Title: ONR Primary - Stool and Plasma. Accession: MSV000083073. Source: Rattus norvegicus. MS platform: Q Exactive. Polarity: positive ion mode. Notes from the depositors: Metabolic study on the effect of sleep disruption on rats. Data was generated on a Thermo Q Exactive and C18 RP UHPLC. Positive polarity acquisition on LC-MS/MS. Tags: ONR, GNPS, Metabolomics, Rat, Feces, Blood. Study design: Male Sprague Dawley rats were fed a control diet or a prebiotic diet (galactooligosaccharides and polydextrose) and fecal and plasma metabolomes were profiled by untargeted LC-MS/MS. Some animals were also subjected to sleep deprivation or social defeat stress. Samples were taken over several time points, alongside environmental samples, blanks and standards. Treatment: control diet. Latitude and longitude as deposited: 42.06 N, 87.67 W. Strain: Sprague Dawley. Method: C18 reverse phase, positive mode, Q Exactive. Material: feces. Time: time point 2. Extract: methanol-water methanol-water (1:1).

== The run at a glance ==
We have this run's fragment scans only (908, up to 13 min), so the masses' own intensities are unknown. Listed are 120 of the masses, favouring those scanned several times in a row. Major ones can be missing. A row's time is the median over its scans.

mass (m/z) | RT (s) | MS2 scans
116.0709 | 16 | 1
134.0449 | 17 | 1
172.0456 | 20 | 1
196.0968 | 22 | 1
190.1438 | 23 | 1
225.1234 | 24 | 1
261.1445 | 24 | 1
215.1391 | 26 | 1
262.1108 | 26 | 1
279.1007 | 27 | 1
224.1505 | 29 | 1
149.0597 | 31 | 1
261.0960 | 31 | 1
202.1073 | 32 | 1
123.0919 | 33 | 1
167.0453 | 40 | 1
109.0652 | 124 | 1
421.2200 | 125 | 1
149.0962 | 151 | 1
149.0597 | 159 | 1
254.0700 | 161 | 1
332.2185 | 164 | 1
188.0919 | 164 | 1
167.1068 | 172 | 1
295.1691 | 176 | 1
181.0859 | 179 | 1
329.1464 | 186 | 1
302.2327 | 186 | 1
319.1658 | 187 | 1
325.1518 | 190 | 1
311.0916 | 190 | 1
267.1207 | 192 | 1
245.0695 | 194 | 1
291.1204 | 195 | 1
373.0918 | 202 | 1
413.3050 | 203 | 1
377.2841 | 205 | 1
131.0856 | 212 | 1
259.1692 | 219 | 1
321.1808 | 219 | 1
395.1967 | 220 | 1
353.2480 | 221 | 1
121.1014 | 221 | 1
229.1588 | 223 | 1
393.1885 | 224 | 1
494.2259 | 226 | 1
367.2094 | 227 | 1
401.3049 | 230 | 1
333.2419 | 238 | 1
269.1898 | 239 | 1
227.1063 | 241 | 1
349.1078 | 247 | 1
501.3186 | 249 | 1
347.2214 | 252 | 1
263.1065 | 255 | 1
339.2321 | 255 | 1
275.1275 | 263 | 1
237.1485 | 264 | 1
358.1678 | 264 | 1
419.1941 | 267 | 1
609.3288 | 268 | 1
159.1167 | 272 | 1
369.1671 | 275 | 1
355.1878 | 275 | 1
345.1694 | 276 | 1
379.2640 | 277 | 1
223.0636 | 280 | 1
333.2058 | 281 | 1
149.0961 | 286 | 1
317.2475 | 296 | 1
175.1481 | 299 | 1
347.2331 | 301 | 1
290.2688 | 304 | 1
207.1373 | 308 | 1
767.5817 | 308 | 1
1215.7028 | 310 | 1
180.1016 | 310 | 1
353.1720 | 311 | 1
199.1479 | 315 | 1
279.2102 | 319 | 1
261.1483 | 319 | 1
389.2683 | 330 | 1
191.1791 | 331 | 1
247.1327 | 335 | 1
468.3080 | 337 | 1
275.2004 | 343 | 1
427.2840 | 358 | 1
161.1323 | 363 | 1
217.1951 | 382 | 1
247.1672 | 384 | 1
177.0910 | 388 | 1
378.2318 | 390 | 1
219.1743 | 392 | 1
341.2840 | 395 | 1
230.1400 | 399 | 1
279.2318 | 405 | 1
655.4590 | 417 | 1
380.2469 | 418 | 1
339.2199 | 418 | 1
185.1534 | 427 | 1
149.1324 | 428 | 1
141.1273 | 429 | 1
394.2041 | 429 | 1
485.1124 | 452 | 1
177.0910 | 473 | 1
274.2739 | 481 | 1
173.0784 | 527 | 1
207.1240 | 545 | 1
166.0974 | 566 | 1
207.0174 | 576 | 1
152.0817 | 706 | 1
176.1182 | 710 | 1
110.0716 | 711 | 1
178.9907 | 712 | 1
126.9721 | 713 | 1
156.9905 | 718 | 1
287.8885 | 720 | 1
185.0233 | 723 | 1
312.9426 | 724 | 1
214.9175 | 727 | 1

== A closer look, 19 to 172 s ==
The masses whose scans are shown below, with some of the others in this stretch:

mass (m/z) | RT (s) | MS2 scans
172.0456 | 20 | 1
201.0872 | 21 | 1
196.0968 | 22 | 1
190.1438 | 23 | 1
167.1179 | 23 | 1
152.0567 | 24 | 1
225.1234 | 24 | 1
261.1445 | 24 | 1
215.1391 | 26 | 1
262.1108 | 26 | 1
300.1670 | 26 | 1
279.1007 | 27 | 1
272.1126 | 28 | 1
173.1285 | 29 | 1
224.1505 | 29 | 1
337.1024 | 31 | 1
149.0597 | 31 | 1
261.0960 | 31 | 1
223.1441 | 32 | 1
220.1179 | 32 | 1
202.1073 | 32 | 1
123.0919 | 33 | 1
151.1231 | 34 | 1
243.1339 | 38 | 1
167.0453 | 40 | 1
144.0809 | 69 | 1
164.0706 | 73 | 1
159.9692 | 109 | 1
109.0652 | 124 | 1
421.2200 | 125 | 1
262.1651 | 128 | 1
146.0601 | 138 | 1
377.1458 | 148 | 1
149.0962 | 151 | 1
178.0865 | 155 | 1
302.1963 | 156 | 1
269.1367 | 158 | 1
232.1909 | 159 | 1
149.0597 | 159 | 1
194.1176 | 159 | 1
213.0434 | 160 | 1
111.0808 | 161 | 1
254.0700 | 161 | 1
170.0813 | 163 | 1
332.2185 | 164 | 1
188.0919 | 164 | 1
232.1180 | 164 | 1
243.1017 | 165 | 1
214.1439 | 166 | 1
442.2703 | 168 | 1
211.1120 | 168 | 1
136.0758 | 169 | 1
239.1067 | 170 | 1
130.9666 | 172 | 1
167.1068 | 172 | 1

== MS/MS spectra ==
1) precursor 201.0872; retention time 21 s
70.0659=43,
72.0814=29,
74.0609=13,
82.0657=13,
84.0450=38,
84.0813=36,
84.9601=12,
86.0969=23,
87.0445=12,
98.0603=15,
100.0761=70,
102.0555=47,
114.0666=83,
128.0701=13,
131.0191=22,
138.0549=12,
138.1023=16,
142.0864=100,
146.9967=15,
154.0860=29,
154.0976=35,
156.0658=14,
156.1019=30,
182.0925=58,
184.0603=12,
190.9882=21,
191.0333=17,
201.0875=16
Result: Tentative composition C8H13N2O4+. Confidence 0.80.
Assigned peaks:
70.0659 C4H8N+
72.0814 C4H10N+
74.0609 C3H8NO+
82.0657 C5H8N+
84.0450 C4H6NO+
84.0813 C5H10N+
86.0969 C5H12N+
87.0445 C4H7O2+
98.0603 C5H8NO+
100.0761 C5H10NO+
102.0555 C4H8NO2+ (C4H5NO2 lost)
128.0701 C6H10NO2+ (C2H3NO2 lost)
138.0549 C7H8NO2+ (CH5NO2 lost)
142.0864 C7H12NO2+ (CHNO2 lost)
156.0658 C7H10NO3+ (CH3NO lost)
184.0603 C8H10NO4+ (NH3 lost)
201.0875 precursor

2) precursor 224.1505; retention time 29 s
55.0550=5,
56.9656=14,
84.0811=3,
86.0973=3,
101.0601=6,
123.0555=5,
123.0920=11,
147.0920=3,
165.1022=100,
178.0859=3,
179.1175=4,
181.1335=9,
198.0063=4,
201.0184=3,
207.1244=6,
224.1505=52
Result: Ion C10H18N5O+, likely [M+H]+ of C10H17N5O; structure open. Confidence 0.71.
Assigned peaks:
55.0550 C4H7+
123.0555 C6H7N2O+
123.0920 C7H11N2+
165.1022 C9H13N2O+ (CH5N3 lost)
207.1244 C10H15N4O+ (NH3 lost)
224.1505 precursor

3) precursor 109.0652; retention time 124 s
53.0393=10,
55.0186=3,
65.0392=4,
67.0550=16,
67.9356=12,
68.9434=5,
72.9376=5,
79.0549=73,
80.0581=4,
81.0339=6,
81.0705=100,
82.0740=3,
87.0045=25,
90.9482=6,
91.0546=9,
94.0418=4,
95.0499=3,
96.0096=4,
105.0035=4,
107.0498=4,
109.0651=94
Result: Composition C7H9O+; not identified further. Confidence 1.00.
Chance of each structure for C7H8O [M+H]+:
0.07 Benzyl alcohol, OCc1ccccc1
0.04 2-propenylfuran, CC=Cc1ccco1
0.89 other
Assigned peaks:
53.0393 C4H5+ (C3H4O lost)
67.0550 C5H7+ (C2H2O lost)
79.0549 C6H7+ (CH2O lost)
81.0339 C5H5O+ (C2H4 lost)
81.0705 C6H9+ (CO lost)
91.0546 C7H7+ (H2O lost)
109.0651 precursor

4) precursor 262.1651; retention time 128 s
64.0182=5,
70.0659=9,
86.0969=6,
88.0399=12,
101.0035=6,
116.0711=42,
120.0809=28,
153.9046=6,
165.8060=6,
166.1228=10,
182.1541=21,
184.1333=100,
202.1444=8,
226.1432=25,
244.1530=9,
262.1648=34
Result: Ion C12H24NO5+, likely [M+H]+ of C12H23NO5; structure open. Confidence 0.98.
Assigned peaks:
64.0182 C4H2N+
70.0659 C4H8N+
86.0969 C5H12N+
88.0399 C3H6NO2+
116.0711 C5H10NO2+
120.0809 C8H10N+
166.1228 C10H16NO+
182.1541 C11H20NO+ (CH4O4 lost)
184.1333 C10H18NO2+ (C2H6O3 lost)
202.1444 C10H20NO3+ (C2H4O2 lost)
262.1648 precursor

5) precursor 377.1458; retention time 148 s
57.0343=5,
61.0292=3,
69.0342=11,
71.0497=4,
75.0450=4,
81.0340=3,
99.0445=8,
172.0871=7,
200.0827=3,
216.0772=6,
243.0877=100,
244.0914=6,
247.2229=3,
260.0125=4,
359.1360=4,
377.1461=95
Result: Neutral formula C17H20N4O6 ([M+H]+); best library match Riboflavin, SMILES Cc1cc2nc3c(=O)[nH]c(=O)nc-3n(CC(O)C(O)C(O)CO)c2cc1C. Class: Pteridines and derivatives.
Assigned peaks:
57.0343 C3H5O+
61.0292 C2H5O2+
69.0342 C4H5O+
71.0497 C4H7O+
75.0450 C3H7O2+
81.0340 C5H5O+
99.0445 C5H7O2+
172.0871 C10H10N3+
200.0827 C11H10N3O+
216.0772 C11H10N3O2+
359.1360 C17H19N4O5+ (H2O lost)
377.1461 precursor

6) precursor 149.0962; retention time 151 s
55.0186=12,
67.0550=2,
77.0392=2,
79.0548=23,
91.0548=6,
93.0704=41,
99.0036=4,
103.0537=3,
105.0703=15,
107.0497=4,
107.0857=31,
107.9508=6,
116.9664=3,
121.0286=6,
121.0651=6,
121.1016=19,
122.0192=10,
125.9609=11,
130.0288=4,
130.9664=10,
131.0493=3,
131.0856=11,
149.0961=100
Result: Composition C10H13O+; not identified further. Confidence 1.00.
Chance of each structure for C10H14O2 [M+H-H2O]+:
0.04 4-cyclohexa-1,5-dien-1-ylbutanoic acid, O=C(O)CCCC1=CCCC=C1
0.96 other
Assigned peaks:
55.0186 C3H3O+ (C7H10 lost)
67.0550 C5H7+ (C5H6O lost)
77.0392 C6H5+ (C4H8O lost)
79.0548 C6H7+ (C4H6O lost)
91.0548 C7H7+ (C3H6O lost)
93.0704 C7H9+ (C3H4O lost)
103.0537 C8H7+ (C2H6O lost)
105.0703 C8H9+ (C2H4O lost)
107.0497 C7H7O+ (C3H6 lost)
107.0857 C8H11+ (C2H2O lost)
121.0651 C8H9O+ (C2H4 lost)
121.1016 C9H13+ (CO lost)
131.0856 C10H11+ (H2O lost)
149.0961 precursor

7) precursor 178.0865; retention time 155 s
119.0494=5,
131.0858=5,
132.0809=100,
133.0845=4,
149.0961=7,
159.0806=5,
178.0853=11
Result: Ion C10H12NO2+, likely [M+H]+ of C10H11NO2; structure open. Confidence 0.92.
Chance of each structure for C10H11NO2 [M+H]+:
0.11 1,2,3,4-Tetrahydroisoquinoline-3-carboxylic acid, O=C(O)C1Cc2ccccc2CN1
0.03 O=C(O)C1NCCc2ccccc21
0.86 other
Assigned peaks:
119.0494 C8H7O+ (C2H5NO lost)
132.0809 C9H10N+ (CH2O2 lost)
178.0853 precursor

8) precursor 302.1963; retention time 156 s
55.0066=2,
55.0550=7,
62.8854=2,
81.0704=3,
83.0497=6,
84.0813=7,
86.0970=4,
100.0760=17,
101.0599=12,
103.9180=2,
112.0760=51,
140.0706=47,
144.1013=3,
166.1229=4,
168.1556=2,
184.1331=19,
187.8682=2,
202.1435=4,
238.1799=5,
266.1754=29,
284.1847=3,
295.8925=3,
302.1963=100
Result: Ion C15H28NO5+, likely [M+H]+ of C15H27NO5; structure open. Confidence 0.92.
Assigned peaks:
55.0550 C4H7+
81.0704 C6H9+
83.0497 C5H7O+
84.0813 C5H10N+
86.0970 C5H12N+
100.0760 C5H10NO+
101.0599 C5H9O2+
112.0760 C6H10NO+
140.0706 C7H10NO2+
144.1013 C7H14NO2+
166.1229 C10H16NO+
184.1331 C10H18NO2+
202.1435 C10H20NO3+
238.1799 C14H24NO2+ (CH2O2 + H2O lost)
266.1754 C15H24NO3+ (2 H2O lost)
302.1963 precursor

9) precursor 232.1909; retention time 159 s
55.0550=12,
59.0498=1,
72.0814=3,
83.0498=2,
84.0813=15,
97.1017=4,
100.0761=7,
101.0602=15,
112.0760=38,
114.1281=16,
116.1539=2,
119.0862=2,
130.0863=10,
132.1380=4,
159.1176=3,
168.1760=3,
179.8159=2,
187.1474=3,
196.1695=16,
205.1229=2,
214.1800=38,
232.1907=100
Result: Ion C12H26NO3+, likely [M+H]+ of C12H25NO3; structure open. Confidence 0.99.
Assigned peaks:
55.0550 C4H7+
72.0814 C4H10N+
83.0498 C5H7O+
84.0813 C5H10N+
97.1017 C7H13+
100.0761 C5H10NO+
101.0602 C5H9O2+
112.0760 C6H10NO+
114.1281 C7H16N+
119.0862 C9H11+
130.0863 C6H12NO2+
132.1380 C7H18NO+
196.1695 C12H22NO+ (2 H2O lost)
214.1800 C12H24NO2+ (H2O lost)
232.1907 precursor

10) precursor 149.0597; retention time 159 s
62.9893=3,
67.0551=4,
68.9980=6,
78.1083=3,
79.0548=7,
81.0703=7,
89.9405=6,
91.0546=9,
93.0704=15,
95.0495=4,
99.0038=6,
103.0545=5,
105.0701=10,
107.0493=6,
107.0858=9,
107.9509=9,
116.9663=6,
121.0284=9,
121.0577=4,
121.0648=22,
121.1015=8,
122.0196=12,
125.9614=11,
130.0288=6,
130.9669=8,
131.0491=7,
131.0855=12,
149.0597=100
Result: Composition C9H9O2+; not identified further. Confidence 1.00.
Assigned peaks:
67.0551 C5H7+ (C4H2O2 lost)
68.9980 C3HO2+ (C6H8 lost)
79.0548 C6H7+ (C3H2O2 lost)
91.0546 C7H7+ (C2H2O2 lost)
93.0704 C7H9+ (C2O2 lost)
95.0495 C6H7O+ (C3H2O lost)
103.0545 C8H7+ (CH2O2 lost)
105.0701 C8H9+ (CO2 lost)
107.0493 C7H7O+ (C2H2O lost)
121.0284 C7H5O2+ (C2H4 lost)
121.0648 C8H9O+ (CO lost)
131.0491 C9H7O+ (H2O lost)
149.0597 precursor

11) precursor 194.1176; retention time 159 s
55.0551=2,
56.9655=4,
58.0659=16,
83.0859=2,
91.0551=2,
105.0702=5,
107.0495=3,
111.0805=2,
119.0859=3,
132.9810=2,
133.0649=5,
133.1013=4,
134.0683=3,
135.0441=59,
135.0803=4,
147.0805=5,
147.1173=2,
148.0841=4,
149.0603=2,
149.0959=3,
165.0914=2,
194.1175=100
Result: Composition C11H16NO2+; not identified further. Confidence 1.00.
Assigned peaks:
105.0702 C8H9+ (C3H7NO2 lost)
107.0495 C7H7O+ (C4H9NO lost)
119.0859 C9H11+ (C2H5NO2 lost)
133.0649 C9H9O+ (C2H7NO lost)
133.1013 C10H13+ (CH3NO2 lost)
135.0441 C8H7O2+ (C3H9N lost)
135.0803 C9H11O+ (C2H5NO lost)
147.0805 C10H11O+ (CH5NO lost)
149.0959 C10H13O+ (CH3NO lost)
194.1175 precursor

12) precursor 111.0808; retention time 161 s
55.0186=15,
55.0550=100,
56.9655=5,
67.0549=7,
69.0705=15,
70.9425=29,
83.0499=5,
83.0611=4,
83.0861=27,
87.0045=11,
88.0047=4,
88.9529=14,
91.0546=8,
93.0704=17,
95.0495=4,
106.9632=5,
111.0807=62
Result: Composition C7H11O+; not identified further. Confidence 1.00.
Assigned peaks:
55.0186 C3H3O+ (C4H8 lost)
55.0550 C4H7+ (C3H4O lost)
67.0549 C5H7+ (C2H4O lost)
69.0705 C5H9+ (C2H2O lost)
83.0499 C5H7O+ (C2H4 lost)
83.0861 C6H11+ (CO lost)
93.0704 C7H9+ (H2O lost)
111.0807 precursor

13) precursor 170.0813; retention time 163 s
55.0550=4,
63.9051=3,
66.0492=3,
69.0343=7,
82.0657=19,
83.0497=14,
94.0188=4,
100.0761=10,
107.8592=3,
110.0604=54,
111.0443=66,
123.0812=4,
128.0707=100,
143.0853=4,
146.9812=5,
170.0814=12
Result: Composition C8H12NO3+; not identified further. Confidence 1.00.
Assigned peaks:
55.0550 C4H7+
69.0343 C4H5O+
82.0657 C5H8N+ (C3H4O3 lost)
83.0497 C5H7O+ (C3H5NO2 lost)
100.0761 C5H10NO+ (C3H2O2 lost)
110.0604 C6H8NO+ (C2H4O2 lost)
111.0443 C6H7O2+ (C2H5NO lost)
128.0707 C6H10NO2+ (C2H2O lost)
170.0814 precursor

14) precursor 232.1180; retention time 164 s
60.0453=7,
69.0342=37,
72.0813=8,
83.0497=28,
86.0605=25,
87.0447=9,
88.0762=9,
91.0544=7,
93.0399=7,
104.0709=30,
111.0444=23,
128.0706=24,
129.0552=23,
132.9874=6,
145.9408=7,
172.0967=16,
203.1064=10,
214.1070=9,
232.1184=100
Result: Composition C10H18NO5+; not identified further. Confidence 0.99.
Assigned peaks:
60.0453 C2H6NO+
69.0342 C4H5O+
72.0813 C4H10N+
83.0497 C5H7O+
86.0605 C4H8NO+
87.0447 C4H7O2+
88.0762 C4H10NO+
91.0544 C7H7+
104.0709 C4H10NO2+
111.0444 C6H7O2+
128.0706 C6H10NO2+
129.0552 C6H9O3+
172.0967 C8H14NO3+ (C2H4O2 lost)
214.1070 C10H16NO4+ (H2O lost)
232.1184 precursor

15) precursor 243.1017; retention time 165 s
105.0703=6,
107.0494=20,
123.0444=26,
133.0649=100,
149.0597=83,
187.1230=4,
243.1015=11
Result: Tentative: Equol (C15H14O3, [M+H]+), Oc1ccc(C2COc3cc(O)ccc3C2)cc1, or a close isomer.
Assigned peaks:
105.0703 C8H9+
107.0494 C7H7O+
123.0444 C7H7O2+
133.0649 C9H9O+
149.0597 C9H9O2+ (C6H6O lost)
243.1015 precursor

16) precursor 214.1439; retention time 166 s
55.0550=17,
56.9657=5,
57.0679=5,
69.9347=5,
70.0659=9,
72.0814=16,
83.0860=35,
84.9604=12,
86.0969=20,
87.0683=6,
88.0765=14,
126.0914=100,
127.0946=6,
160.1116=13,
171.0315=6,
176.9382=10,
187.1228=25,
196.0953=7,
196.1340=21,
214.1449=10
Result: Composition C11H20NO3+; not identified further. Confidence 0.98.
Assigned peaks:
55.0550 C4H7+
70.0659 C4H8N+
72.0814 C4H10N+
83.0860 C6H11+
86.0969 C5H12N+
88.0765 C4H10NO+
126.0914 C7H12NO+ (C4H8O2 lost)
160.1116 C11H14N+ (3 H2O lost)
196.1340 C11H18NO2+ (H2O lost)
214.1449 precursor

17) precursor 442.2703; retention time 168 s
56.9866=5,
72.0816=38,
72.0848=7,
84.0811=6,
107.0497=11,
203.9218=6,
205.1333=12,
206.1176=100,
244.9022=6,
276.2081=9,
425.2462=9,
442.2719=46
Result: Ion C25H36N3O4+, likely [M+H]+ of C25H35N3O4; structure open. Confidence 0.94. Class: Phenols.
Chance of each structure for C25H35N3O4 [M+H]+:
0.17 NCCCCN(CCCNC(=O)CCc1ccc(O)cc1)C(=O)CCc1ccc(O)cc1 (in silico)
0.03 O=C(CCc1ccc(O)cc1)NCCCCNCCCNC(=O)CCc1ccc(O)cc1 (in silico)
0.80 other
Assigned peaks:
72.0816 C4H10N+
84.0811 C5H10N+
107.0497 C7H7O+
205.1333 C12H17N2O+
206.1176 C12H16NO2+
276.2081 C16H26N3O+
442.2719 precursor

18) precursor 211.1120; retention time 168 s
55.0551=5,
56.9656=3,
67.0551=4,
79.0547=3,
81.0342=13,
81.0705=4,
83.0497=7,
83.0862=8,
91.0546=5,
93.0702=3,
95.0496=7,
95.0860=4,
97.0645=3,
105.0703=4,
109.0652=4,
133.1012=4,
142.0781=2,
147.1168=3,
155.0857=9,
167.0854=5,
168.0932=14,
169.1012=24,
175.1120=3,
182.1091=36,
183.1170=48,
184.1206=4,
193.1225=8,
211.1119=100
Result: Composition C15H15O+; not identified further. Confidence 0.92.
Assigned peaks:
55.0551 C4H7+
67.0551 C5H7+
79.0547 C6H7+
81.0342 C5H5O+
81.0705 C6H9+
83.0497 C5H7O+
91.0546 C7H7+
93.0702 C7H9+
95.0496 C6H7O+
95.0860 C7H11+
97.0645 C6H9O+
105.0703 C8H9+
109.0652 C7H9O+
155.0857 C12H11+ (C3H4O lost)
167.0854 C13H11+ (C2H4O lost)
168.0932 C13H12+•
169.1012 C13H13+ (C2H2O lost)
182.1091 C14H14+•
183.1170 C14H15+ (CO lost)
211.1119 precursor

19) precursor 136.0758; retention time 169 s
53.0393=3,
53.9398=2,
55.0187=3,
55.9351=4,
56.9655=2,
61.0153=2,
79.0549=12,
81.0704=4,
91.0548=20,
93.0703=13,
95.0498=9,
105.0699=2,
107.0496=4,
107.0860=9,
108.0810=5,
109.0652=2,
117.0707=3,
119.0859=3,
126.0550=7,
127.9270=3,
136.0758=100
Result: Composition C8H10NO+; not identified further. Confidence 1.00.
Assigned peaks:
53.0393 C4H5+ (C4H5NO lost)
55.0187 C3H3O+ (C5H7N lost)
79.0549 C6H7+ (C2H3NO lost)
81.0704 C6H9+ (C2HNO lost)
91.0548 C7H7+ (CH3NO lost)
93.0703 C7H9+ (HNCO lost)
95.0498 C6H7O+ (C2H3N lost)
107.0496 C7H7O+ (CH3N lost)
108.0810 C7H10N+ (CO lost)
109.0652 C7H9O+ (HCN lost)
136.0758 precursor

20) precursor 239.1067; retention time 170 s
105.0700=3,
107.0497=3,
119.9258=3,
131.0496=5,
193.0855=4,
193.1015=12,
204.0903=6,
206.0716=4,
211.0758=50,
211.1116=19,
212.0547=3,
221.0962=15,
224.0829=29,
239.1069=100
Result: Composition C16H15O2+; not identified further. Confidence 1.00.
Assigned peaks:
105.0700 C8H9+
107.0497 C7H7O+
131.0496 C9H7O+
193.1015 C15H13+ (CH2O2 lost)
211.0758 C14H11O2+ (C2H4 lost)
211.1116 C15H15O+ (CO lost)
221.0962 C16H13O+ (H2O lost)
224.0829 C15H12O2+•
239.1069 precursor

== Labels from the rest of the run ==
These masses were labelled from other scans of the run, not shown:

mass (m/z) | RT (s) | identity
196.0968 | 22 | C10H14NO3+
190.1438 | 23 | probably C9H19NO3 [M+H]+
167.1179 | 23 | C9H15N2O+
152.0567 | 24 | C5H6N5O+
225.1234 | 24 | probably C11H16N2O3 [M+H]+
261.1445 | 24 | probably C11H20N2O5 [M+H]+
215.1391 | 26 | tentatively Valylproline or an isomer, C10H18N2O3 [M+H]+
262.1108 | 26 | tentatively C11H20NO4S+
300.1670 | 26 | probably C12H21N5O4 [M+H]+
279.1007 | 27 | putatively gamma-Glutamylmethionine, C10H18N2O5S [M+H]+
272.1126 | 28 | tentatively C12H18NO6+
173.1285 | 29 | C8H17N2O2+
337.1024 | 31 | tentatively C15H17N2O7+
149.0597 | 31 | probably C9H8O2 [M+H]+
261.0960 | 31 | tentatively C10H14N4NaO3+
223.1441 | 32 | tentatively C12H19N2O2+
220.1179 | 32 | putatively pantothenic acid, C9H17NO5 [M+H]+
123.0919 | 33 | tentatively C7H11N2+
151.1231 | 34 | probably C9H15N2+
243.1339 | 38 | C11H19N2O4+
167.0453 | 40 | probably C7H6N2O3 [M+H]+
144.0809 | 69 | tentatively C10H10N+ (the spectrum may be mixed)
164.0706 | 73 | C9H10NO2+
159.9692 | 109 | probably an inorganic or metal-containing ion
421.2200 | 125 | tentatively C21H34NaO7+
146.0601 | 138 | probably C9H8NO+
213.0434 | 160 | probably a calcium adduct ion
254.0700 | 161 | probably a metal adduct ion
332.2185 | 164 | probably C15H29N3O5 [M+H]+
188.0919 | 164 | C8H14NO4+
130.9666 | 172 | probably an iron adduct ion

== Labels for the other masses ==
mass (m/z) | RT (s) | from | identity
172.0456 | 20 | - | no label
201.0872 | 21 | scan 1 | tentatively C8H13N2O4+
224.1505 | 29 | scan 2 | probably C10H17N5O [M+H]+
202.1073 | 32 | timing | probably [M+H-H2O]+ of the molecule that gives 220.1179 (putatively pantothenic acid)
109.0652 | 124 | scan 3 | C7H9O+
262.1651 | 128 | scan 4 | probably C12H23NO5 [M+H]+
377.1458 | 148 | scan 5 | putatively Riboflavin, C17H20N4O6 [M+H]+
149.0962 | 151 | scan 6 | C10H13O+
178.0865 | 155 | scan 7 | probably C10H11NO2 [M+H]+
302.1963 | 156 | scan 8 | probably C15H27NO5 [M+H]+
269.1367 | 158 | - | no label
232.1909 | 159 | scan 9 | probably C12H25NO3 [M+H]+
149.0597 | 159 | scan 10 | C9H9O2+
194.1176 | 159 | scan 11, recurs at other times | C11H16NO2+ (perhaps background, or a peak's tail)
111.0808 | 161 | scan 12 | C7H11O+
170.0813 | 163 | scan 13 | C8H12NO3+
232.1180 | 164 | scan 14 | C10H18NO5+
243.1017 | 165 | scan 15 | tentatively Equol or an isomer, C15H14O3 [M+H]+
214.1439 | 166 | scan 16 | C11H20NO3+
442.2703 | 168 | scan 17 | probably C25H35N3O4 [M+H]+
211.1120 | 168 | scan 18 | C15H15O+
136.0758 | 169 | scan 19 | C8H10NO+
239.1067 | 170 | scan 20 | C16H15O2+
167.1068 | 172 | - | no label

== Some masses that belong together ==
- At 32 s, 2 masses probably come from one molecule, putatively pantothenic acid (C9H17NO5): 220.1179 [M+H]+ and 202.1073 [M+H-H2O]+.